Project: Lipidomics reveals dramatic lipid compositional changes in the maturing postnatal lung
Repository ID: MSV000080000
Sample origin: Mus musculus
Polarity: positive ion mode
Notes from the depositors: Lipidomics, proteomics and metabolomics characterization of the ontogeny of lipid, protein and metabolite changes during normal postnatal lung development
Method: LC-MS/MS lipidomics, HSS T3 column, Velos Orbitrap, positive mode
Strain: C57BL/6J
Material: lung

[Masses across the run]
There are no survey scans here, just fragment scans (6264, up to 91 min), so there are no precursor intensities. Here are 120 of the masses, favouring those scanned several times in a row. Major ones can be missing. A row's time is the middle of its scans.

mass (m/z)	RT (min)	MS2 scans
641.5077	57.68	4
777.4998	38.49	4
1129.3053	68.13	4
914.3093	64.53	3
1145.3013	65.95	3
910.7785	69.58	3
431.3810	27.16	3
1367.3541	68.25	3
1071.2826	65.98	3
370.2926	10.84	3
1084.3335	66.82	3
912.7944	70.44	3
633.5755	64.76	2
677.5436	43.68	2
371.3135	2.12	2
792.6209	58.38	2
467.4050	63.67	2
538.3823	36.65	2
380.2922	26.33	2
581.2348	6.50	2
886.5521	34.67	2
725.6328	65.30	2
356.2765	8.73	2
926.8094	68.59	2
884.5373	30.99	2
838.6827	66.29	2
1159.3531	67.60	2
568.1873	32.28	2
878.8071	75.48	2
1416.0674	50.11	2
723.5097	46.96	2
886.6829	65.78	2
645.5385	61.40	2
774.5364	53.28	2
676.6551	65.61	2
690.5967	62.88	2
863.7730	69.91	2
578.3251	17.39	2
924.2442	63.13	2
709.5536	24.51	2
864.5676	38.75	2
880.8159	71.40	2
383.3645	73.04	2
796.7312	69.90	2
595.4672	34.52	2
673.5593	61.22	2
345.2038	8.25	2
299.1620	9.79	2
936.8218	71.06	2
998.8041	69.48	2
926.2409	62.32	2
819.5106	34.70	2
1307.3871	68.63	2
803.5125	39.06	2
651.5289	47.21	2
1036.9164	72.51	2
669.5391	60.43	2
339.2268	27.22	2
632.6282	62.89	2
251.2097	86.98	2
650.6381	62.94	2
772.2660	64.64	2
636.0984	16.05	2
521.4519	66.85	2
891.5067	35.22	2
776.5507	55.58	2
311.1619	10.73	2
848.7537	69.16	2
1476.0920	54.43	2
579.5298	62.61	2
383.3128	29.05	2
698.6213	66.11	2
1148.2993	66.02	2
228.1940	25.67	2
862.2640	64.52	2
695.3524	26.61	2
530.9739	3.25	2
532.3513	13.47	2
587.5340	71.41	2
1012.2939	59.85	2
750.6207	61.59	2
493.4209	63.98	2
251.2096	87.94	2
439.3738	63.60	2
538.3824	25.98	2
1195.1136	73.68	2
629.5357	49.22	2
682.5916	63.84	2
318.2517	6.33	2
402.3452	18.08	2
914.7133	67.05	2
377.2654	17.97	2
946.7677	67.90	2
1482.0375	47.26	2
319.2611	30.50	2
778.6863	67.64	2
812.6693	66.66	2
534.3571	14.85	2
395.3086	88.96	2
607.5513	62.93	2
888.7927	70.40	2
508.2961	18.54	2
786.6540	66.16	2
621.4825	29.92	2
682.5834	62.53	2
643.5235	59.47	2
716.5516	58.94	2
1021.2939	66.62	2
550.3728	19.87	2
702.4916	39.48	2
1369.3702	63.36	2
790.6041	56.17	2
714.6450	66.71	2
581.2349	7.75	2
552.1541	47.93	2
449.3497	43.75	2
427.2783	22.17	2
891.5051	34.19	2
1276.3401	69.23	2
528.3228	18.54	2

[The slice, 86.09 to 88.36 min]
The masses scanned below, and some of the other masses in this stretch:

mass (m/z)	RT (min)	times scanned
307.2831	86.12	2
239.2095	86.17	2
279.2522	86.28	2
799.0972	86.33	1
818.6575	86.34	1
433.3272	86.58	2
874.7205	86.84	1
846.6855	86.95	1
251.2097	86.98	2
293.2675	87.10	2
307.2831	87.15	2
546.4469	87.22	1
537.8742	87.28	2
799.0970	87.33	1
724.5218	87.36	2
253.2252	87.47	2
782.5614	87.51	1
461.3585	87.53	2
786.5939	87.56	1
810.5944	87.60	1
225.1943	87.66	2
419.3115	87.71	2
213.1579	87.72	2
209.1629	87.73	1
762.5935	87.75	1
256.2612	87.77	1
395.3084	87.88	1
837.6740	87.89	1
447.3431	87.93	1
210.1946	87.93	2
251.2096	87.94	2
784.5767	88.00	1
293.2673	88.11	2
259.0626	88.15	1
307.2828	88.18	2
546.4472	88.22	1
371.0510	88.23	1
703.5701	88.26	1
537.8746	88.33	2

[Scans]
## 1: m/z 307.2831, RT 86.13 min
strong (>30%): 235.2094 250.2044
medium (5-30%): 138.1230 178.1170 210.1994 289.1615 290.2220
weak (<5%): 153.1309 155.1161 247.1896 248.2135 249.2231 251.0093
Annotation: The ion is C18H35N4+. This scan alone may not settle the call. Some main peaks are unassigned, so the spectrum may be mixed.

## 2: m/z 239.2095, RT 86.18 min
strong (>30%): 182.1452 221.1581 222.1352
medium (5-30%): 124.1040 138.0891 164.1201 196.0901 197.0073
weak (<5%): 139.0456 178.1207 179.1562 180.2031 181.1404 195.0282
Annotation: The ion is C14H27N2O+. This scan alone may not settle the call. Some main peaks are unassigned, so the spectrum may be mixed.

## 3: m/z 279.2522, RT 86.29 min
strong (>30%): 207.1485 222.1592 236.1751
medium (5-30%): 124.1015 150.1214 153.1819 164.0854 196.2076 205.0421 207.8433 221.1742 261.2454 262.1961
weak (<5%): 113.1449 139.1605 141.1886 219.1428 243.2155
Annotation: Tentative composition C16H31N4+. This scan alone may not settle the call. Some main peaks are unassigned, so the spectrum may be mixed.

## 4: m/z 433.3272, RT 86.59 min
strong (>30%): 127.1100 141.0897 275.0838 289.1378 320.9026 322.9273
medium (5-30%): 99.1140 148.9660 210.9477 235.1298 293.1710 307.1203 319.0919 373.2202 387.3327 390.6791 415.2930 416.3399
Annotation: Tentative composition C27H45O4+. Some main peaks are unassigned, so the spectrum may be mixed.

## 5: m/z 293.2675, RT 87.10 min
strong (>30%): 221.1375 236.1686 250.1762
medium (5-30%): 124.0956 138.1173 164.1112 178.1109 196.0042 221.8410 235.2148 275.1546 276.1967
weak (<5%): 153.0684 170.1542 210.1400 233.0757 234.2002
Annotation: The ion is C17H33N4+. This scan alone may not settle the call. Some main peaks are unassigned, so the spectrum may be mixed.

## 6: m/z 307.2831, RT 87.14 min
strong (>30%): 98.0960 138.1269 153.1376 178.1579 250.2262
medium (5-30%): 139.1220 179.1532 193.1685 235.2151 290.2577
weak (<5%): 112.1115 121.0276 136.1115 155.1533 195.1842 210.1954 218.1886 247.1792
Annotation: C18H35N4+; most likely C18H34N4 as [M+H]+. No structure assigned.
Peak assignments:
  290.2577: C18H32N3+
  250.2262: C15H28N3+
  235.2151: C15H27N2+
  195.1842: C12H23N2+
  193.1685: C12H21N2+
  179.1532: C11H19N2+
  178.1579: C12H20N+
  153.1376: C9H17N2+
  139.1220: C8H15N2+
  138.1269: C9H16N+
  98.0960: C6H12N+
Structure candidates for C18H34N4 [M+H]+, most likely first:
  0.22 CC1(C)CC(=NN=C2CC(C)(C)NC(C)(C)C2)CC(C)(C)N1
  0.09 CCC1CC(=NN=C2CC(C)(C)NC(C)(C)C2)CC(C)(C)N1
  0.69 other

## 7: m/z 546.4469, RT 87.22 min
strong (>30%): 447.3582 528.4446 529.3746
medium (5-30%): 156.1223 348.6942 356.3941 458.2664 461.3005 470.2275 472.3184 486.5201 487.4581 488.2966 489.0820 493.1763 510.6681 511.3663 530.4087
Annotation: Tentative composition C34H60NO4+.

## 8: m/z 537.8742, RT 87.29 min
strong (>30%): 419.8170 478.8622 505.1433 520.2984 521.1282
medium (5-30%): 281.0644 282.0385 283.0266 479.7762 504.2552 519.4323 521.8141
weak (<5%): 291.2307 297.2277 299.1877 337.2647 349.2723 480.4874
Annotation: Reads as inorganic or metal-containing ion. This scan alone may not settle the call.

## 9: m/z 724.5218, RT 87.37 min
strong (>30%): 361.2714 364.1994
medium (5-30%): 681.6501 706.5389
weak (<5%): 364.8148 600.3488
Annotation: The ion is C41H75NO7P+. Class: Glycerophospholipids. This scan alone may not settle the call.
Peak assignments:
  361.2714: C23H37O3+

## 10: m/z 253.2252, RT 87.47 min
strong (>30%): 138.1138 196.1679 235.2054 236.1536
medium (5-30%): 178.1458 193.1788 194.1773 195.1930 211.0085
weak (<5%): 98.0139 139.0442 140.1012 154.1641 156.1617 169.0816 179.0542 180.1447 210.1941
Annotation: The ion is C15H29N2O+. This scan alone may not settle the call. Some main peaks are unassigned, so the spectrum may be mixed.

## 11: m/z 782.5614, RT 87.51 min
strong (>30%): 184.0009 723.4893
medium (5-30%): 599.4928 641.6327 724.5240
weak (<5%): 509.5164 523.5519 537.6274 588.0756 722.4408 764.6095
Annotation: Probably PC O-34:2;O, C42H82NO8P, as [M+Na]+.
Peak assignments:
  723.4893: C39H73NaO8P+

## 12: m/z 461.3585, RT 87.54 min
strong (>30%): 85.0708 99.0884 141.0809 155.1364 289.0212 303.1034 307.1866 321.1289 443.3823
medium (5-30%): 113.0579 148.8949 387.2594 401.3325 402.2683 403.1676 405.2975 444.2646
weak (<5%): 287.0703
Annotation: Tentative composition C29H49O4+. This scan alone may not settle the call. Some main peaks are unassigned, so the spectrum may be mixed.

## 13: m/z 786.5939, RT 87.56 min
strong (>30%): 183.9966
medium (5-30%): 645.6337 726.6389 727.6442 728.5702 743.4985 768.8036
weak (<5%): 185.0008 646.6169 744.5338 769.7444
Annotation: Tentative composition C44H85NO8P+. Some main peaks are unassigned, so the spectrum may be mixed.

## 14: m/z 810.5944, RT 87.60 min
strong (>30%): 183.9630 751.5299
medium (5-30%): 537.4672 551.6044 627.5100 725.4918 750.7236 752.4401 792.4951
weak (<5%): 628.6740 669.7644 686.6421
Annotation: Tentative composition C46H85NO8P+.

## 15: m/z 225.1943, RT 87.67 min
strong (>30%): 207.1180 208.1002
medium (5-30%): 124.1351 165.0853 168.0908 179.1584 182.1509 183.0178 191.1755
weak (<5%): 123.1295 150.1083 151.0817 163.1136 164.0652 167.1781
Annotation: The ion is C13H25N2O+. This scan alone may not settle the call. Some main peaks are unassigned, so the spectrum may be mixed.

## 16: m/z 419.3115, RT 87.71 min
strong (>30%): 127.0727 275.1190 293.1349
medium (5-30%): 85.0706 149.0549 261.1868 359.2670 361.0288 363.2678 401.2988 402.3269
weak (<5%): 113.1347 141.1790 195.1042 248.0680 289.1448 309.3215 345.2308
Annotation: Tentative composition C26H43O4+. Some main peaks are unassigned, so the spectrum may be mixed.

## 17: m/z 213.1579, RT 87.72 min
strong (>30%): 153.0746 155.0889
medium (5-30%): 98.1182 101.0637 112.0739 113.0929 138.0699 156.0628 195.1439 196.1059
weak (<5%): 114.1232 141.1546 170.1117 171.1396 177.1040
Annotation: Tentative composition C11H21N2O2+. Some main peaks are unassigned, so the spectrum may be mixed.

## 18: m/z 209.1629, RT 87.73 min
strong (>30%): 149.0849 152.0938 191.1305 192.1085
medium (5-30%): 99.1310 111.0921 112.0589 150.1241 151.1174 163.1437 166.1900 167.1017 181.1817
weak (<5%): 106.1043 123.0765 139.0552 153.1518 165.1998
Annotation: Tentative composition C12H21N2O+.

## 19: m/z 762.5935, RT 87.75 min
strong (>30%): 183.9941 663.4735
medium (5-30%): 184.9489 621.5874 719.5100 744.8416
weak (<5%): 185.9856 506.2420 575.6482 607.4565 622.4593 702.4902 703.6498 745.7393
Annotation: Tentative composition C42H85NO8P+.

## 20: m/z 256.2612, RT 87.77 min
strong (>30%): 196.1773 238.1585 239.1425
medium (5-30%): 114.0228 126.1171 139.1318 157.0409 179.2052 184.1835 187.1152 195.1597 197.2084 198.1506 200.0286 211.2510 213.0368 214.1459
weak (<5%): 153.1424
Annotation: Tentative composition C16H34NO+. Some main peaks are unassigned, so the spectrum may be mixed.

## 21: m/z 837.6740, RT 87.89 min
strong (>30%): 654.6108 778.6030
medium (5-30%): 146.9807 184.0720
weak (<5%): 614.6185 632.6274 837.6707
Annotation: Probably SM 42:1;O2, C47H95N2O6P, as [M+Na]+.
Peak assignments:
  837.6707: C47H95N2NaO6P+ (precursor)
  778.6030: C44H86NNaO6P+
  654.6108: C42H81NNaO2+
  146.9807: C2H5NaO4P+

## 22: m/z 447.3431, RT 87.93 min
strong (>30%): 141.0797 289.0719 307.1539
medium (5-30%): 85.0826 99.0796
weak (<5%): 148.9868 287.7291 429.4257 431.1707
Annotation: Tentative composition C28H47O4+. Some main peaks are unassigned, so the spectrum may be mixed.

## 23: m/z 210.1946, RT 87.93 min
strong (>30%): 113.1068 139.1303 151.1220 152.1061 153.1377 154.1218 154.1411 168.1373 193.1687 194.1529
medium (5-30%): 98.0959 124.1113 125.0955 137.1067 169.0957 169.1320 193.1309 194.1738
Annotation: The ion is C12H24N3+. This scan alone may not settle the call. Some main peaks are unassigned, so the spectrum may be mixed.

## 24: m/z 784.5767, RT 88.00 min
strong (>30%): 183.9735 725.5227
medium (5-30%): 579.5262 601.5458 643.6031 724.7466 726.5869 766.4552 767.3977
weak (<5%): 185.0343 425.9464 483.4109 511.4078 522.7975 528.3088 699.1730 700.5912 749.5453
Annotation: A weak lead: PE 37:0, C42H84NO8P, [M+Na]+.
Peak assignments:
  579.5262: C35H72NaO4+

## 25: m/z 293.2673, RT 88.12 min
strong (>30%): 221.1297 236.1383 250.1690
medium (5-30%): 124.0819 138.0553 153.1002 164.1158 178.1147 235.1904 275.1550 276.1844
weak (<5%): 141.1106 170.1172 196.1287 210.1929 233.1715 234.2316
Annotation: The ion is C17H33N4+. This scan alone may not settle the call. Some main peaks are unassigned, so the spectrum may be mixed.

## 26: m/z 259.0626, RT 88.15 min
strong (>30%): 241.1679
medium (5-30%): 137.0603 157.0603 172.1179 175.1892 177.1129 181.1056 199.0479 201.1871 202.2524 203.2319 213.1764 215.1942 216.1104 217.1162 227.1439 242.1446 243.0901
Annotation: No annotation.

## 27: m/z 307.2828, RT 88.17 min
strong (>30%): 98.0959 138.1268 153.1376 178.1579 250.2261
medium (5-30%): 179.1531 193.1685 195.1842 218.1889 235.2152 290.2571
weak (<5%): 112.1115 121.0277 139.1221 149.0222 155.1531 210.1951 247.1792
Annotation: C18H35N4+; most likely C18H34N4 as [M+H]+. No structure assigned.
Peak assignments:
  290.2571: C18H32N3+
  250.2261: C15H28N3+
  235.2152: C15H27N2+
  218.1889: C15H24N+
  195.1842: C12H23N2+
  193.1685: C12H21N2+
  179.1531: C11H19N2+
  178.1579: C12H20N+
  153.1376: C9H17N2+
  139.1221: C8H15N2+
  138.1268: C9H16N+
  98.0959: C6H12N+
Structure candidates for C18H34N4 [M+H]+, most likely first:
  0.22 CC1(C)CC(=NN=C2CC(C)(C)NC(C)(C)C2)CC(C)(C)N1
  0.09 CCC1CC(=NN=C2CC(C)(C)NC(C)(C)C2)CC(C)(C)N1
  0.69 other

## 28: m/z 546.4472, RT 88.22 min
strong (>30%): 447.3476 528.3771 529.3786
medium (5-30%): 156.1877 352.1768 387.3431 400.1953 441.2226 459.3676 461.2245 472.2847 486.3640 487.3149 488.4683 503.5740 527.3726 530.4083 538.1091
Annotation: Tentative composition C34H60NO4+. Some main peaks are unassigned, so the spectrum may be mixed.

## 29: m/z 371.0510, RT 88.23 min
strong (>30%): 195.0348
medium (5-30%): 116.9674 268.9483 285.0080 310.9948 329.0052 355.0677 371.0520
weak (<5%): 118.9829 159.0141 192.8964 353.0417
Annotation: Reads as metal adduct ion. This scan alone may not settle the call.

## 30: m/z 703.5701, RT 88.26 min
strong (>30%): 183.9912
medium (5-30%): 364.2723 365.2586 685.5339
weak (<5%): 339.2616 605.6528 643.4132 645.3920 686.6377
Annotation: Tentative formulas, best first: C39H80N2O6P+ 0.20.

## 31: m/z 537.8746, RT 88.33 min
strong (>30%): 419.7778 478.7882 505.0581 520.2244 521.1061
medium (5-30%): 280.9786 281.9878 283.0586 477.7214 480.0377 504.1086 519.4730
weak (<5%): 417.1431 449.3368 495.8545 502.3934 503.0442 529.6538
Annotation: Reads as inorganic or metal-containing ion. This scan alone may not settle the call.

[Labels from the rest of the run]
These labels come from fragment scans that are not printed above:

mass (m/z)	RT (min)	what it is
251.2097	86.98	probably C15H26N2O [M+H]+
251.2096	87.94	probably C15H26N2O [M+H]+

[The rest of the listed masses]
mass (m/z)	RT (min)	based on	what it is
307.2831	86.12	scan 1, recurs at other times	probably C18H35N4+ (the spectrum may be mixed) (perhaps background, or a peak's tail)
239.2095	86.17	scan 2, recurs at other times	probably C14H27N2O+ (the spectrum may be mixed) (perhaps background, or a peak's tail)
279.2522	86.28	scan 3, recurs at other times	tentatively C16H31N4+ (the spectrum may be mixed) (perhaps background, or a peak's tail)
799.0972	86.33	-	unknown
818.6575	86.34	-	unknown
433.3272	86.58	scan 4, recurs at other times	tentatively C27H45O4+ (the spectrum may be mixed) (perhaps background, or a peak's tail)
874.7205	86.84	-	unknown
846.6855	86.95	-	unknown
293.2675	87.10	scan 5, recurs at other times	probably C17H33N4+ (the spectrum may be mixed) (perhaps background, or a peak's tail)
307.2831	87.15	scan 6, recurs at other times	probably C18H34N4 [M+H]+ (perhaps background, or a peak's tail)
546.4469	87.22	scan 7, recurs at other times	tentatively C34H60NO4+ (perhaps background, or a peak's tail)
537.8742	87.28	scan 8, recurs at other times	probably an inorganic or metal-containing ion (perhaps background, or a peak's tail)
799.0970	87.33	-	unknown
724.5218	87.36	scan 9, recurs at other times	probably C41H75NO7P+ (perhaps background, or a peak's tail)
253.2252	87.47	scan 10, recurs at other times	probably C15H29N2O+ (the spectrum may be mixed) (perhaps background, or a peak's tail)
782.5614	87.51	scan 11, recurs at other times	likely PC O-34:2;O, C42H82NO8P [M+Na]+ (perhaps background, or a peak's tail)
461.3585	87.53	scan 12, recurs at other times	tentatively C29H49O4+ (the spectrum may be mixed) (perhaps background, or a peak's tail)
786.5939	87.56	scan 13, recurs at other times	tentatively C44H85NO8P+ (the spectrum may be mixed) (perhaps background, or a peak's tail)
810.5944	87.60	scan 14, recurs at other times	tentatively C46H85NO8P+ (perhaps background, or a peak's tail)
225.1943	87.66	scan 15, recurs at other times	probably C13H25N2O+ (the spectrum may be mixed) (perhaps background, or a peak's tail)
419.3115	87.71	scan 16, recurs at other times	tentatively C26H43O4+ (the spectrum may be mixed) (perhaps background, or a peak's tail)
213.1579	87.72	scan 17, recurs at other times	tentatively C11H21N2O2+ (the spectrum may be mixed) (perhaps background, or a peak's tail)
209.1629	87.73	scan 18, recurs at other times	tentatively C12H21N2O+ (perhaps background, or a peak's tail)
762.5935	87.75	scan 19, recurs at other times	tentatively C42H85NO8P+ (perhaps background, or a peak's tail)
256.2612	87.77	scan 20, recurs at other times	tentatively C16H34NO+ (the spectrum may be mixed) (perhaps background, or a peak's tail)
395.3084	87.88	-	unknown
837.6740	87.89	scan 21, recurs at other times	likely SM 42:1;O2, C47H95N2O6P [M+Na]+ (perhaps background, or a peak's tail)
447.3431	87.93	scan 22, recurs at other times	tentatively C28H47O4+ (the spectrum may be mixed) (perhaps background, or a peak's tail)
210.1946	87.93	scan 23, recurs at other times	probably C12H24N3+ (the spectrum may be mixed) (perhaps background, or a peak's tail)
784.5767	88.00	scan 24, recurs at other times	tentatively PE 37:0, C42H84NO8P [M+Na]+ (perhaps background, or a peak's tail)
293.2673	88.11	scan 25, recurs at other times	probably C17H33N4+ (the spectrum may be mixed) (perhaps background, or a peak's tail)
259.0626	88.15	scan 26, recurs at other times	unknown (perhaps background, or a peak's tail)
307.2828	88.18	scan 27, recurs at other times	probably C18H34N4 [M+H]+ (perhaps background, or a peak's tail)
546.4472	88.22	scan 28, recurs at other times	tentatively C34H60NO4+ (the spectrum may be mixed) (perhaps background, or a peak's tail)
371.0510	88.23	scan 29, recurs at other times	probably a metal adduct ion (perhaps background, or a peak's tail)
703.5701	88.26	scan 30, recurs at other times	unknown (perhaps background, or a peak's tail)
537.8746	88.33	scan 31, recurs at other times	probably an inorganic or metal-containing ion (perhaps background, or a peak's tail)